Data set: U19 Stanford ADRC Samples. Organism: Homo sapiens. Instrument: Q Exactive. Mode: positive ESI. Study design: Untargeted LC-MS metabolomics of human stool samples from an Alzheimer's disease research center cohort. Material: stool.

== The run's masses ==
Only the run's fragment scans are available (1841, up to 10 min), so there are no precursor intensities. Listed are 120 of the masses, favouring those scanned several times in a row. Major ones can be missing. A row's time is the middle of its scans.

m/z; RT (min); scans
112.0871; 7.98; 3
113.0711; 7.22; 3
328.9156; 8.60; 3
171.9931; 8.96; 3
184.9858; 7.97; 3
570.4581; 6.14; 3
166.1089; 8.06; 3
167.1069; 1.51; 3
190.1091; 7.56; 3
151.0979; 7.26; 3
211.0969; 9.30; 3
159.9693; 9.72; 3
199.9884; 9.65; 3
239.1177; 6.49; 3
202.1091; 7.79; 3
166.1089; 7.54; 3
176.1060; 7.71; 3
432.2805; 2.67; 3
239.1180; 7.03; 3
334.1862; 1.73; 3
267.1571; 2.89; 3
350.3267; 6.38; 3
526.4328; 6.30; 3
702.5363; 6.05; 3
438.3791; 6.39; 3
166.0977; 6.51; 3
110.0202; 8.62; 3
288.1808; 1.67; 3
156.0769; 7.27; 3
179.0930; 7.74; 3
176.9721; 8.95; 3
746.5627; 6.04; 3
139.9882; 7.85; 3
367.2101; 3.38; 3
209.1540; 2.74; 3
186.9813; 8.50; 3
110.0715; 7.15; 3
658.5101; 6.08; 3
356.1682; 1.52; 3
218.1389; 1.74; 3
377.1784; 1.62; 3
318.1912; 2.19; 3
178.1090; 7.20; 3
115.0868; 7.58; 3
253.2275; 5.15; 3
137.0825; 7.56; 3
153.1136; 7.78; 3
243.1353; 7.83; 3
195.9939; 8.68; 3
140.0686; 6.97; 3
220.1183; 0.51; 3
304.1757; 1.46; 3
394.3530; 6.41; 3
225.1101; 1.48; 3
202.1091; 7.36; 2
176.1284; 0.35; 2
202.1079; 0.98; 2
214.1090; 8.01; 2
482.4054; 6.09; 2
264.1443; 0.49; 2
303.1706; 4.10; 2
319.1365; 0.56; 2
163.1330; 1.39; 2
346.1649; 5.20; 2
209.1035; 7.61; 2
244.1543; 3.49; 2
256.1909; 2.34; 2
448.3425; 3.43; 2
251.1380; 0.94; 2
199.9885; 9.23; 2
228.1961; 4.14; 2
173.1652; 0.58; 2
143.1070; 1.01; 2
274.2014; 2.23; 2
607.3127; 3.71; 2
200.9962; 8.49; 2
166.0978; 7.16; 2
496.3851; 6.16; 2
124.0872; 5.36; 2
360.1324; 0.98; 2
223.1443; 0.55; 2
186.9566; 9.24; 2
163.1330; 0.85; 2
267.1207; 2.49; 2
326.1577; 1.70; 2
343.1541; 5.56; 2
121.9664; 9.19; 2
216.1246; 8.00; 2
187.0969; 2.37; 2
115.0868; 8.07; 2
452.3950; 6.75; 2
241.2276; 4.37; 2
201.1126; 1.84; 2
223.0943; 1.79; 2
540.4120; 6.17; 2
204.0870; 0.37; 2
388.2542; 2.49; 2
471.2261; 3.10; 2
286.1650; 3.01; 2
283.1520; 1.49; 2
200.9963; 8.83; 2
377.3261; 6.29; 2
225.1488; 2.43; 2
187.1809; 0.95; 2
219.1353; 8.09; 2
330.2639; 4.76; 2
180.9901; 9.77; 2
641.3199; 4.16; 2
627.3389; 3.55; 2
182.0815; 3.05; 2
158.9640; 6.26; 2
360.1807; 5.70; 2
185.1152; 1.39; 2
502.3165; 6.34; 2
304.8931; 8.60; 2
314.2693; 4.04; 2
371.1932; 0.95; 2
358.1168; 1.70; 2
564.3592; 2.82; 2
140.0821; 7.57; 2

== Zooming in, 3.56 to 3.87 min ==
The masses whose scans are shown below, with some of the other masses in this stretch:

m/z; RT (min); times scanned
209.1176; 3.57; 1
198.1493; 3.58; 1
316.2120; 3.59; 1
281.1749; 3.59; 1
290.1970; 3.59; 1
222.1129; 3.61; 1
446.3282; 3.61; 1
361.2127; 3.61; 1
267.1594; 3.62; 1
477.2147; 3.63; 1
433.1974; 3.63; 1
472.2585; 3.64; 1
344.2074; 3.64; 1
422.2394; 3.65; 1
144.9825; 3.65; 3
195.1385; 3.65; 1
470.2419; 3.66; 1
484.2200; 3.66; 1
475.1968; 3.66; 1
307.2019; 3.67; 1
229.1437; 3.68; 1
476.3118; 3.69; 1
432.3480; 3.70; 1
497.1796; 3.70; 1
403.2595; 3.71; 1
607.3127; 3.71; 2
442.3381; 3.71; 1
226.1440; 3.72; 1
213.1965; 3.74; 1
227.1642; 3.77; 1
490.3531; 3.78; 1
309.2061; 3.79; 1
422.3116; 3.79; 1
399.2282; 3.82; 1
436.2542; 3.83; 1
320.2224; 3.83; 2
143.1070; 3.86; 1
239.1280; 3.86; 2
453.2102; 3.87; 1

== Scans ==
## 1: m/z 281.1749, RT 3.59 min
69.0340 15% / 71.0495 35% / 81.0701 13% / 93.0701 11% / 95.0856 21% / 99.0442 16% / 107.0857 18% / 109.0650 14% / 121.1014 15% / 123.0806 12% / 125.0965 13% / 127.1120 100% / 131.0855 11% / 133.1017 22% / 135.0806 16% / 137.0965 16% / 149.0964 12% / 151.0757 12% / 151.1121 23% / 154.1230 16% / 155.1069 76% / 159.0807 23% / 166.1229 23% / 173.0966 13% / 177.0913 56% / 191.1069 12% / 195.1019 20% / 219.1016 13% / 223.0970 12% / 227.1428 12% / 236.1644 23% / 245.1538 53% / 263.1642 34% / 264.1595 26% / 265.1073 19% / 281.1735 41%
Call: Composition C16H25O4+; not identified further. Confidence 0.99.
Annotated peaks: m/z 281.1735 C16H25O4+ precursor; m/z 263.1642 C16H23O3+; m/z 245.1538 C16H21O2+; m/z 227.1428 C16H19O+; m/z 223.0970 C12H15O4+; m/z 219.1016 C13H15O3+; m/z 195.1019 C11H15O3+; m/z 191.1069 C12H15O2+; m/z 177.0913 C11H13O2+; m/z 155.1069 C9H15O2+; m/z 151.1121 C10H15O+; m/z 151.0757 C9H11O2+; m/z 149.0964 C10H13O+; m/z 137.0965 C9H13O+; m/z 135.0806 C9H11O+; m/z 133.1017 C10H13+; m/z 131.0855 C10H11+; m/z 127.1120 C8H15O+; m/z 125.0965 C8H13O+; m/z 123.0806 C8H11O+; m/z 121.1014 C9H13+; m/z 109.0650 C7H9O+; m/z 107.0857 C8H11+; m/z 99.0442 C5H7O2+; m/z 95.0856 C7H11+; m/z 93.0701 C7H9+; m/z 81.0701 C6H9+; m/z 71.0495 C4H7O+; m/z 69.0340 C4H5O+

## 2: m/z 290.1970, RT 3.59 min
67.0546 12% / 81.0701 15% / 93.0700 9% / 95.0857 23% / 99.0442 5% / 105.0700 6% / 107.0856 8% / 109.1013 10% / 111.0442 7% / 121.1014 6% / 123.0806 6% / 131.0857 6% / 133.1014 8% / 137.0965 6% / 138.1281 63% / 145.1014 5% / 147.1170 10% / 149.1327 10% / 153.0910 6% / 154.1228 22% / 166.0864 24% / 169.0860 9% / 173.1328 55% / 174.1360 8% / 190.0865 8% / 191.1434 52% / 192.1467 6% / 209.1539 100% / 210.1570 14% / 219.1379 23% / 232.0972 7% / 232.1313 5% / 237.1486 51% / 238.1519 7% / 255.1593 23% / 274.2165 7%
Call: Composition C14H28NO5+; not identified further. Confidence 1.00.
Annotated peaks: m/z 255.1593 C14H23O4+; m/z 237.1486 C14H21O3+; m/z 219.1379 C14H19O2+; m/z 209.1539 C13H21O2+; m/z 191.1434 C13H19O+; m/z 173.1328 C13H17+; m/z 154.1228 C9H16NO+; m/z 153.0910 C9H13O2+; m/z 149.1327 C11H17+; m/z 147.1170 C11H15+; m/z 145.1014 C11H13+; m/z 137.0965 C9H13O+; m/z 133.1014 C10H13+; m/z 131.0857 C10H11+; m/z 123.0806 C8H11O+; m/z 121.1014 C9H13+; m/z 111.0442 C6H7O2+; m/z 109.1013 C8H13+; m/z 107.0856 C8H11+; m/z 105.0700 C8H9+; m/z 99.0442 C5H7O2+; m/z 95.0857 C7H11+; m/z 93.0700 C7H9+; m/z 81.0701 C6H9+; m/z 67.0546 C5H7+

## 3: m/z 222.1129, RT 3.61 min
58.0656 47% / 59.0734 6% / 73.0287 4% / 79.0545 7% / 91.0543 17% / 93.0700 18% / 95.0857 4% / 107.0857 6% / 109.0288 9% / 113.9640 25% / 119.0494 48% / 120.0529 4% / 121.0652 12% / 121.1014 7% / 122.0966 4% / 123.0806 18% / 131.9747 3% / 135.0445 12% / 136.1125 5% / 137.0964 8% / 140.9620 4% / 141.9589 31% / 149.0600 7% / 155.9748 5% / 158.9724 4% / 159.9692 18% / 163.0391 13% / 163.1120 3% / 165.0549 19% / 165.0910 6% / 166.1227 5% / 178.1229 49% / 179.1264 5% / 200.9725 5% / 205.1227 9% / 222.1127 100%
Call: Composition C12H16NO3+; not identified further. Confidence 1.00.
Annotated peaks: m/z 222.1127 C12H16NO3+ precursor; m/z 178.1229 C11H16NO+; m/z 166.1227 C10H16NO+; m/z 165.0910 C10H13O2+; m/z 165.0549 C9H9O3+; m/z 163.1120 C11H15O+; m/z 163.0391 C9H7O3+; m/z 149.0600 C9H9O2+; m/z 137.0964 C9H13O+; m/z 136.1125 C9H14N+; m/z 135.0445 C8H7O2+; m/z 123.0806 C8H11O+; m/z 122.0966 C8H12N+; m/z 121.1014 C9H13+; m/z 121.0652 C8H9O+; m/z 119.0494 C8H7O+; m/z 109.0288 C6H5O2+; m/z 107.0857 C8H11+; m/z 95.0857 C7H11+; m/z 93.0700 C7H9+; m/z 91.0543 C7H7+; m/z 79.0545 C6H7+; m/z 73.0287 C3H5O2+; m/z 58.0656 C3H8N+

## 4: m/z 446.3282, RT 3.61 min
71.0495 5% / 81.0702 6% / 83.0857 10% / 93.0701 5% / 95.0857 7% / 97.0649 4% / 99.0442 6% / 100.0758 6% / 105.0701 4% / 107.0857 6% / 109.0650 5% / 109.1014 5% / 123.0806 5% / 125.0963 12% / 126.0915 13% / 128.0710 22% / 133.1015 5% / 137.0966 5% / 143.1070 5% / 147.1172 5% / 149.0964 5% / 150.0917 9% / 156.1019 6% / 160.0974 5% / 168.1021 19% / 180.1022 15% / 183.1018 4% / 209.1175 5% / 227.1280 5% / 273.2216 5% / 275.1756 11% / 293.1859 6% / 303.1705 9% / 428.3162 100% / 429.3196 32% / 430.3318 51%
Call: Composition C27H44NO4+; not identified further. Confidence 0.99.
Annotated peaks: m/z 428.3162 C27H42NO3+; m/z 273.2216 C19H29O+; m/z 227.1280 C12H19O4+; m/z 209.1175 C12H17O3+; m/z 183.1018 C10H15O3+; m/z 180.1022 C10H14NO2+; m/z 168.1021 C9H14NO2+; m/z 160.0974 C7H14NO3+; m/z 156.1019 C8H14NO2+; m/z 150.0917 C9H12NO+; m/z 149.0964 C10H13O+; m/z 147.1172 C11H15+; m/z 143.1070 C8H15O2+; m/z 137.0966 C9H13O+; m/z 133.1015 C10H13+; m/z 128.0710 C6H10NO2+; m/z 126.0915 C7H12NO+; m/z 125.0963 C8H13O+; m/z 123.0806 C8H11O+; m/z 109.1014 C8H13+; m/z 109.0650 C7H9O+; m/z 107.0857 C8H11+; m/z 105.0701 C8H9+; m/z 100.0758 C5H10NO+; m/z 99.0442 C5H7O2+; m/z 97.0649 C6H9O+; m/z 95.0857 C7H11+; m/z 93.0701 C7H9+; m/z 83.0857 C6H11+; m/z 81.0702 C6H9+; m/z 71.0495 C4H7O+

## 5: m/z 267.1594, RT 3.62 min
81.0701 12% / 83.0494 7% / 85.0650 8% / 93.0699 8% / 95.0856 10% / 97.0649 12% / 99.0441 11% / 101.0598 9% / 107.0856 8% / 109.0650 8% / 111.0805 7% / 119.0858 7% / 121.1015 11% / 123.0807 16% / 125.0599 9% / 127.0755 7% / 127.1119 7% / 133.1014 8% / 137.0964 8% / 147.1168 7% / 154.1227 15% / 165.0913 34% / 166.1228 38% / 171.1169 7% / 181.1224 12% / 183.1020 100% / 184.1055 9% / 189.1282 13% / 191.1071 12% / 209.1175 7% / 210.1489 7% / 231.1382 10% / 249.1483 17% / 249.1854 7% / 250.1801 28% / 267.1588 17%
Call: Composition C15H23O4+; not identified further. Confidence 1.00.
Annotated peaks: m/z 267.1588 C15H23O4+ precursor; m/z 249.1483 C15H21O3+; m/z 231.1382 C15H19O2+; m/z 209.1175 C12H17O3+; m/z 191.1071 C12H15O2+; m/z 189.1282 C13H17O+; m/z 183.1020 C10H15O3+; m/z 181.1224 C11H17O2+; m/z 171.1169 C13H15+; m/z 165.0913 C10H13O2+; m/z 147.1168 C11H15+; m/z 137.0964 C9H13O+; m/z 133.1014 C10H13+; m/z 127.1119 C8H15O+; m/z 127.0755 C7H11O2+; m/z 125.0599 C7H9O2+; m/z 123.0807 C8H11O+; m/z 121.1015 C9H13+; m/z 119.0858 C9H11+; m/z 111.0805 C7H11O+; m/z 109.0650 C7H9O+; m/z 107.0856 C8H11+; m/z 101.0598 C5H9O2+; m/z 99.0441 C5H7O2+; m/z 97.0649 C6H9O+; m/z 95.0856 C7H11+; m/z 93.0699 C7H9+; m/z 85.0650 C5H9O+; m/z 83.0494 C5H7O+; m/z 81.0701 C6H9+

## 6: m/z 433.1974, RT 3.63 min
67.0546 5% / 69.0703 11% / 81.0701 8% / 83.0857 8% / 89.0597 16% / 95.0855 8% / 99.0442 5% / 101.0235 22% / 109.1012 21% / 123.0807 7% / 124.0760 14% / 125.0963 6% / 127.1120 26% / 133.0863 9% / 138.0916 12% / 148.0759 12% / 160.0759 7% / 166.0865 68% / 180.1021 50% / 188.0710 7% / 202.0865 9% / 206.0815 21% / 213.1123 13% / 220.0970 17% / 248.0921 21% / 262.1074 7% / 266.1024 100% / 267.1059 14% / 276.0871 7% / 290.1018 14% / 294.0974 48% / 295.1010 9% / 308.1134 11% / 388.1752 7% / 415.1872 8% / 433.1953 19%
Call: Level 4: C22H28N2O7 | [M+H]+.
Annotated peaks: m/z 433.1953 C22H29N2O7+ precursor; m/z 415.1872 C22H27N2O6+; m/z 388.1752 C21H26NO6+; m/z 308.1134 C15H18NO6+; m/z 294.0974 C14H16NO6+; m/z 290.1018 C15H16NO5+; m/z 276.0871 C14H14NO5+; m/z 266.1024 C13H16NO5+; m/z 262.1074 C14H16NO4+; m/z 248.0921 C13H14NO4+; m/z 220.0970 C12H14NO3+; m/z 213.1123 C11H17O4+; m/z 206.0815 C11H12NO3+; m/z 202.0865 C12H12NO2+; m/z 188.0710 C11H10NO2+; m/z 180.1021 C10H14NO2+; m/z 166.0865 C9H12NO2+; m/z 160.0759 C10H10NO+; m/z 148.0759 C9H10NO+; m/z 138.0916 C8H12NO+; m/z 133.0863 C6H13O3+; m/z 127.1120 C8H15O+; m/z 125.0963 C8H13O+; m/z 124.0760 C7H10NO+; m/z 123.0807 C8H11O+; m/z 109.1012 C8H13+; m/z 101.0235 C4H5O3+; m/z 99.0442 C5H7O2+; m/z 95.0855 C7H11+; m/z 89.0597 C4H9O2+; m/z 83.0857 C6H11+; m/z 81.0701 C6H9+; m/z 69.0703 C5H9+; m/z 67.0546 C5H7+

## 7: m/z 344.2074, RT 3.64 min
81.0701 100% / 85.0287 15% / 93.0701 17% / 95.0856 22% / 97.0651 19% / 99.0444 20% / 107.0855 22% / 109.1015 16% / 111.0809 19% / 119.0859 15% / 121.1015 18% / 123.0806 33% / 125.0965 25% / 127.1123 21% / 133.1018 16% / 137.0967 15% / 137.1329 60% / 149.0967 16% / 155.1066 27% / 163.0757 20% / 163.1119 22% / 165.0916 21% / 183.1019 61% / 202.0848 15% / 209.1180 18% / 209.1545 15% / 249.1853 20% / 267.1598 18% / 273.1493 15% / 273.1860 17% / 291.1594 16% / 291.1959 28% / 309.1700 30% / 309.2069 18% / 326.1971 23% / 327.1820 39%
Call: Composition C17H30NO6+; not identified further. Confidence 0.96.
Annotated peaks: m/z 327.1820 C17H27O6+; m/z 326.1971 C17H28NO5+; m/z 309.1700 C17H25O5+; m/z 291.1594 C17H23O4+; m/z 273.1493 C17H21O3+; m/z 267.1598 C15H23O4+; m/z 249.1853 C16H25O2+; m/z 209.1545 C13H21O2+; m/z 209.1180 C12H17O3+; m/z 183.1019 C10H15O3+; m/z 165.0916 C10H13O2+; m/z 163.1119 C11H15O+; m/z 163.0757 C10H11O2+; m/z 155.1066 C9H15O2+; m/z 149.0967 C10H13O+; m/z 137.1329 C10H17+; m/z 137.0967 C9H13O+; m/z 133.1018 C10H13+; m/z 127.1123 C8H15O+; m/z 125.0965 C8H13O+; m/z 123.0806 C8H11O+; m/z 121.1015 C9H13+; m/z 119.0859 C9H11+; m/z 111.0809 C7H11O+; m/z 109.1015 C8H13+; m/z 107.0855 C8H11+; m/z 99.0444 C5H7O2+; m/z 97.0651 C6H9O+; m/z 95.0856 C7H11+; m/z 93.0701 C7H9+; m/z 85.0287 C4H5O2+; m/z 81.0701 C6H9+

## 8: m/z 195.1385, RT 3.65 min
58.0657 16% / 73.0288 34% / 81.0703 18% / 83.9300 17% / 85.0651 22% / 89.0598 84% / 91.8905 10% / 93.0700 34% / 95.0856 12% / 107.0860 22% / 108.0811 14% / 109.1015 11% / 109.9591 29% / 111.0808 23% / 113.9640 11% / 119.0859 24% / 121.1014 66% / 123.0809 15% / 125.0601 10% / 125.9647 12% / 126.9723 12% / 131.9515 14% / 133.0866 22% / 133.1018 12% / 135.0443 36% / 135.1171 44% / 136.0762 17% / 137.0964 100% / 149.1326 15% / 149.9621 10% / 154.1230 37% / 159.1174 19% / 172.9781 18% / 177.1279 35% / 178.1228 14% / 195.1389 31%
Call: Composition C12H19O2+; not identified further. Confidence 1.00.
Annotated peaks: m/z 195.1389 C12H19O2+ precursor; m/z 177.1279 C12H17O+; m/z 159.1174 C12H15+; m/z 149.1326 C11H17+; m/z 137.0964 C9H13O+; m/z 135.1171 C10H15+; m/z 133.1018 C10H13+; m/z 125.0601 C7H9O2+; m/z 123.0809 C8H11O+; m/z 121.1014 C9H13+; m/z 119.0859 C9H11+; m/z 111.0808 C7H11O+; m/z 109.1015 C8H13+; m/z 107.0860 C8H11+; m/z 95.0856 C7H11+; m/z 93.0700 C7H9+; m/z 85.0651 C5H9O+; m/z 81.0703 C6H9+; m/z 73.0288 C3H5O2+

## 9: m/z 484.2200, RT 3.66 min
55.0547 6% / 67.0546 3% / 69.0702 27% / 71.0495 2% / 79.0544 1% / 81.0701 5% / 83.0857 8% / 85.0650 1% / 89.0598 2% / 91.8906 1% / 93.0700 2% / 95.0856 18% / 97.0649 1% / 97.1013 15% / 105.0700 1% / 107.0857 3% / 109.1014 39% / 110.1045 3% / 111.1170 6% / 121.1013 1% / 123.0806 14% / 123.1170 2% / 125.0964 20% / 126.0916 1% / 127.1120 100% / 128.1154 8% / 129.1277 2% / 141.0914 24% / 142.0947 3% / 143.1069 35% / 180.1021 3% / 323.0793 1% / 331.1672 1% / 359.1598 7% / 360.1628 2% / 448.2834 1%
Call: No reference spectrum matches. Formula candidates: C23H34NO10+, score 0.14. Small ions: 143.1069 C8H15O2+, 141.0914 C8H13O2+, 127.1120 C8H15O+, 125.0964 C8H13O+, 123.0806 C8H11O+, 111.1170 C8H15+, 109.1014 C8H13+, 97.1013 C7H13+, 95.0856 C7H11+, 83.0857 C6H11+, 69.0702 C5H9+, 55.0547 C4H7+.

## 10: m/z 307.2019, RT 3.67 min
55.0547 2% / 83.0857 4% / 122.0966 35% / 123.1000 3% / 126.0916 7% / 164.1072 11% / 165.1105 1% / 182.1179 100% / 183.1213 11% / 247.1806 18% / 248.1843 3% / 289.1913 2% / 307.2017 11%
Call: Best ion formula, uncertain: C17H27N2O3+. Confidence 0.51.
Annotated peaks: m/z 307.2017 C17H27N2O3+ precursor; m/z 247.1806 C15H23N2O+; m/z 182.1179 C10H16NO2+; m/z 164.1072 C10H14NO+; m/z 126.0916 C7H12NO+; m/z 122.0966 C8H12N+; m/z 83.0857 C6H11+

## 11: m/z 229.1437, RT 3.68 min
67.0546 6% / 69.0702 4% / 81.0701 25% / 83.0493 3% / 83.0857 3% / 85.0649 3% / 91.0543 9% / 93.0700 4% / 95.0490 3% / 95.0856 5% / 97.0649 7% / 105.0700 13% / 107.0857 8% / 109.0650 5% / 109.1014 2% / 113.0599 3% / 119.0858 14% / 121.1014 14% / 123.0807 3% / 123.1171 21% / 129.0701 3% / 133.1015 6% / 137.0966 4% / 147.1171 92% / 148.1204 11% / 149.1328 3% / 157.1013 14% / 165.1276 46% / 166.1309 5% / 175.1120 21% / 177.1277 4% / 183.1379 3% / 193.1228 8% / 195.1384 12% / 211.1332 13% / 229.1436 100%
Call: Level 3: C12H20O4 | [M+H]+ | FA 12:2;O2 or isomer. Only the carbons, unsaturation and extra oxygens of the chain are known.
Annotated peaks: m/z 229.1436 C12H21O4+ precursor; m/z 193.1228 C12H17O2+; m/z 183.1379 C11H19O2+; m/z 175.1120 C12H15O+; m/z 165.1276 C11H17O+; m/z 157.1013 C12H13+; m/z 147.1171 C11H15+; m/z 133.1015 C10H13+; m/z 129.0701 C10H9+; m/z 123.1171 C9H15+; m/z 123.0807 C8H11O+; m/z 121.1014 C9H13+; m/z 119.0858 C9H11+; m/z 113.0599 C6H9O2+; m/z 109.1014 C8H13+; m/z 109.0650 C7H9O+; m/z 107.0857 C8H11+; m/z 105.0700 C8H9+; m/z 97.0649 C6H9O+; m/z 95.0856 C7H11+; m/z 95.0490 C6H7O+; m/z 93.0700 C7H9+; m/z 91.0543 C7H7+; m/z 85.0649 C5H9O+; m/z 83.0857 C6H11+; m/z 83.0493 C5H7O+; m/z 81.0701 C6H9+; m/z 69.0702 C5H9+; m/z 67.0546 C5H7+

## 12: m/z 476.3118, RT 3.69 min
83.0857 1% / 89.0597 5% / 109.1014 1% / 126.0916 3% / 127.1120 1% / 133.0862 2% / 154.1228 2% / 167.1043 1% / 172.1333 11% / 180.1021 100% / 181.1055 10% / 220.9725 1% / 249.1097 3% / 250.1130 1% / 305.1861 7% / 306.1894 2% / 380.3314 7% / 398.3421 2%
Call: Best ion formula, uncertain: C26H42N3O5+. Confidence 0.57.
Annotated peaks: m/z 305.1861 C17H25N2O3+; m/z 180.1021 C10H14NO2+; m/z 172.1333 C9H18NO2+

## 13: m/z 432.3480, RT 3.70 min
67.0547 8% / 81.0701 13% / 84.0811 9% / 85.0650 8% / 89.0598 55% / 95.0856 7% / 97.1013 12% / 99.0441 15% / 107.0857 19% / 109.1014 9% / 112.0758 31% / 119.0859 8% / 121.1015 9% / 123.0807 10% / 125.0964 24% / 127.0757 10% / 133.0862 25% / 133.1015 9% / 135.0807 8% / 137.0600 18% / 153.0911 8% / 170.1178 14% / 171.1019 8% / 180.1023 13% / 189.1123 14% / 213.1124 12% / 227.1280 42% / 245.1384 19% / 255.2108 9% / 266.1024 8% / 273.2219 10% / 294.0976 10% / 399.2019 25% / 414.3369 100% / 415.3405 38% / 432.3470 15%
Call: Composition C27H46NO3+; not identified further. Confidence 0.96.
Annotated peaks: m/z 432.3470 C27H46NO3+ precursor; m/z 414.3369 C27H44NO2+; m/z 273.2219 C19H29O+; m/z 255.2108 C19H27+; m/z 180.1023 C10H14NO2+; m/z 171.1019 C9H15O3+; m/z 170.1178 C9H16NO2+; m/z 153.0911 C9H13O2+; m/z 137.0600 C8H9O2+; m/z 135.0807 C9H11O+; m/z 133.1015 C10H13+; m/z 127.0757 C7H11O2+; m/z 125.0964 C8H13O+; m/z 123.0807 C8H11O+; m/z 121.1015 C9H13+; m/z 119.0859 C9H11+; m/z 112.0758 C6H10NO+; m/z 109.1014 C8H13+; m/z 107.0857 C8H11+; m/z 99.0441 C5H7O2+; m/z 97.1013 C7H13+; m/z 95.0856 C7H11+; m/z 85.0650 C5H9O+; m/z 84.0811 C5H10N+; m/z 81.0701 C6H9+; m/z 67.0547 C5H7+

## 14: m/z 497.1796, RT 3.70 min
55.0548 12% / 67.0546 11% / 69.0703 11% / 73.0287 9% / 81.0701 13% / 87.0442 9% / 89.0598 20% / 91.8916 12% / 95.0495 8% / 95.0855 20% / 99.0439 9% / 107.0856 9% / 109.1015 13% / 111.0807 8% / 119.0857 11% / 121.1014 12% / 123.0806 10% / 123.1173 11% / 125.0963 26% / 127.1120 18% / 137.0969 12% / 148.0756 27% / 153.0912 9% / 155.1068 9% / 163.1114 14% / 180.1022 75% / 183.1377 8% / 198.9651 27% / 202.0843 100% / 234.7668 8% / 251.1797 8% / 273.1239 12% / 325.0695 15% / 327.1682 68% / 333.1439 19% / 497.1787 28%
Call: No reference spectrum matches. No formula scored well. Small ions: 155.1068 C9H15O2+, 137.0969 C9H13O+, 127.1120 C8H15O+, 125.0963 C8H13O+, 123.1173 C9H15+, 123.0806 C8H11O+, 121.1014 C9H13+, 119.0857 C9H11+, 111.0807 C7H11O+, 109.1015 C8H13+, 107.0856 C8H11+, 99.0439 C5H7O2+, 95.0855 C7H11+, 95.0495 C6H7O+, 89.0598 C4H9O2+, 87.0442 C4H7O2+, 81.0701 C6H9+, 73.0287 C3H5O2+, 69.0703 C5H9+, 67.0546 C5H7+, 55.0548 C4H7+. Often a marker: 89.0598 (polyethylene glycol unit); isomers are possible.

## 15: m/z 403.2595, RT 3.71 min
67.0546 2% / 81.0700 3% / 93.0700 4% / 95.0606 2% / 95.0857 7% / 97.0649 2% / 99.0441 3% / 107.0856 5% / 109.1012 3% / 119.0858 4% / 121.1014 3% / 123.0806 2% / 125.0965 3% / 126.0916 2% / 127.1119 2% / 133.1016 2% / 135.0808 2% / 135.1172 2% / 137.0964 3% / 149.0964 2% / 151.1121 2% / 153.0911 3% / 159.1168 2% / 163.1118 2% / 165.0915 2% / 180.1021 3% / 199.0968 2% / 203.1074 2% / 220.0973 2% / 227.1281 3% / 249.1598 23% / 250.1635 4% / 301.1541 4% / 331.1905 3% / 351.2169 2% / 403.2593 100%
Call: Best ion formula, uncertain: C23H35N2O4+. Confidence 0.58.
Annotated peaks: m/z 403.2593 C23H35N2O4+ precursor; m/z 331.1905 C20H27O4+; m/z 301.1541 C17H21N2O3+; m/z 249.1598 C14H21N2O2+; m/z 227.1281 C12H19O4+; m/z 220.0973 C12H14NO3+; m/z 203.1074 C13H15O2+; m/z 199.0968 C10H15O4+; m/z 180.1021 C10H14NO2+; m/z 165.0915 C10H13O2+; m/z 163.1118 C11H15O+; m/z 159.1168 C12H15+; m/z 153.0911 C9H13O2+; m/z 151.1121 C10H15O+; m/z 149.0964 C10H13O+; m/z 137.0964 C9H13O+; m/z 135.1172 C10H15+; m/z 135.0808 C9H11O+; m/z 133.1016 C10H13+; m/z 127.1119 C8H15O+; m/z 126.0916 C7H12NO+; m/z 125.0965 C8H13O+; m/z 123.0806 C8H11O+; m/z 121.1014 C9H13+; m/z 119.0858 C9H11+; m/z 109.1012 C8H13+; m/z 107.0856 C8H11+; m/z 99.0441 C5H7O2+; m/z 97.0649 C6H9O+; m/z 95.0857 C7H11+; m/z 95.0606 C5H7N2+; m/z 93.0700 C7H9+; m/z 81.0700 C6H9+; m/z 67.0546 C5H7+

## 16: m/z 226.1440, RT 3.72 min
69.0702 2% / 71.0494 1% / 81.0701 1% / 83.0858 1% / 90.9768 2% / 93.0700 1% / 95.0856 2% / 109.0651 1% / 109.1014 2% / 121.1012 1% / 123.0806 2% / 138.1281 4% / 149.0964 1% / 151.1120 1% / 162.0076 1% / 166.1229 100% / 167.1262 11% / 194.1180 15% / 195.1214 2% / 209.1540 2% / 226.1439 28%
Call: C12H20NO3+; most likely C12H19NO3 as [M+H]+. No structure assigned. Confidence 0.98.
Candidates for C12H19NO3 [M+H]+, with the chance of each: methyl 2-(3-oxo-2-azaspiro[4.5]decan-2-yl)acetate, COC(=O)CN1CC2(CCCCC2)CC1=O (in silico): 0.20; none of these: 0.80
Annotated peaks: m/z 226.1439 C12H20NO3+ precursor; m/z 194.1180 C11H16NO2+; m/z 166.1229 C10H16NO+

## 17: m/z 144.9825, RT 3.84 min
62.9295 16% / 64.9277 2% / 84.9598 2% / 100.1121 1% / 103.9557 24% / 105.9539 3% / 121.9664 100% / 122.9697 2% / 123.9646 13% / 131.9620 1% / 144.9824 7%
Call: Reads as inorganic or metal-containing ion. Confidence 0.80.

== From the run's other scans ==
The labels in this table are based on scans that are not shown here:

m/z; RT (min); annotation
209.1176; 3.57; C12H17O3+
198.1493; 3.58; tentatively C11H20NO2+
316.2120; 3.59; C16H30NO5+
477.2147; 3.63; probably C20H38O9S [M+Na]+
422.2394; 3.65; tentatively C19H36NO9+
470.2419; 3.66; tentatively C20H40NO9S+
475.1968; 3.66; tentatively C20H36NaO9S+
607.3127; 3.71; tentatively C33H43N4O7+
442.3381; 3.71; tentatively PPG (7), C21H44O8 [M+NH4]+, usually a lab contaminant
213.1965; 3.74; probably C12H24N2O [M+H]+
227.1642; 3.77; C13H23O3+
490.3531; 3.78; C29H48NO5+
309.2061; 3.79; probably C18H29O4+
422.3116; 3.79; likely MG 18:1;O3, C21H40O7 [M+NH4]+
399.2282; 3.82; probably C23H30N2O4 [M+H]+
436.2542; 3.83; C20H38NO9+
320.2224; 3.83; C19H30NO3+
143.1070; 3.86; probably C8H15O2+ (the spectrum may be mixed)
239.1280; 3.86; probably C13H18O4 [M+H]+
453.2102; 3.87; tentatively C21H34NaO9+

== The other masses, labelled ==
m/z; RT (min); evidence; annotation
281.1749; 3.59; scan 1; C16H25O4+
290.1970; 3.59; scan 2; C14H28NO5+
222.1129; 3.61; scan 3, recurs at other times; C12H16NO3+ (perhaps background, or a peak's tail)
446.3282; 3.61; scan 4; C27H44NO4+
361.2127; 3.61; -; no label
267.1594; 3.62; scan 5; C15H23O4+
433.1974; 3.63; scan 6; probably C22H28N2O7 [M+H]+
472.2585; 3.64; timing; probably [M+NH4]+ of the molecule that gives 477.2147 (C20H38O9S)
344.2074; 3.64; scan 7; C17H30NO6+
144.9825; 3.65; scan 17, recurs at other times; probably an inorganic or metal-containing ion (perhaps background, or a peak's tail)
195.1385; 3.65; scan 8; C12H19O2+
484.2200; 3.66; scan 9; no label
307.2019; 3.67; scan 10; tentatively C17H27N2O3+
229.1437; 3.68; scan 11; tentatively FA 12:2;O2 or an isomer, C12H20O4 [M+H]+
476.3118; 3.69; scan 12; tentatively C26H42N3O5+
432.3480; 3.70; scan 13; C27H46NO3+
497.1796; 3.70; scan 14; no label
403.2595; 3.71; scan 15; tentatively C23H35N2O4+
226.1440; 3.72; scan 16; probably C12H19NO3 [M+H]+

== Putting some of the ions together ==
- At 3.63 min, 2 masses probably come from one molecule, C20H38O9S: 477.2147 [M+Na]+ and 472.2585 [M+NH4]+.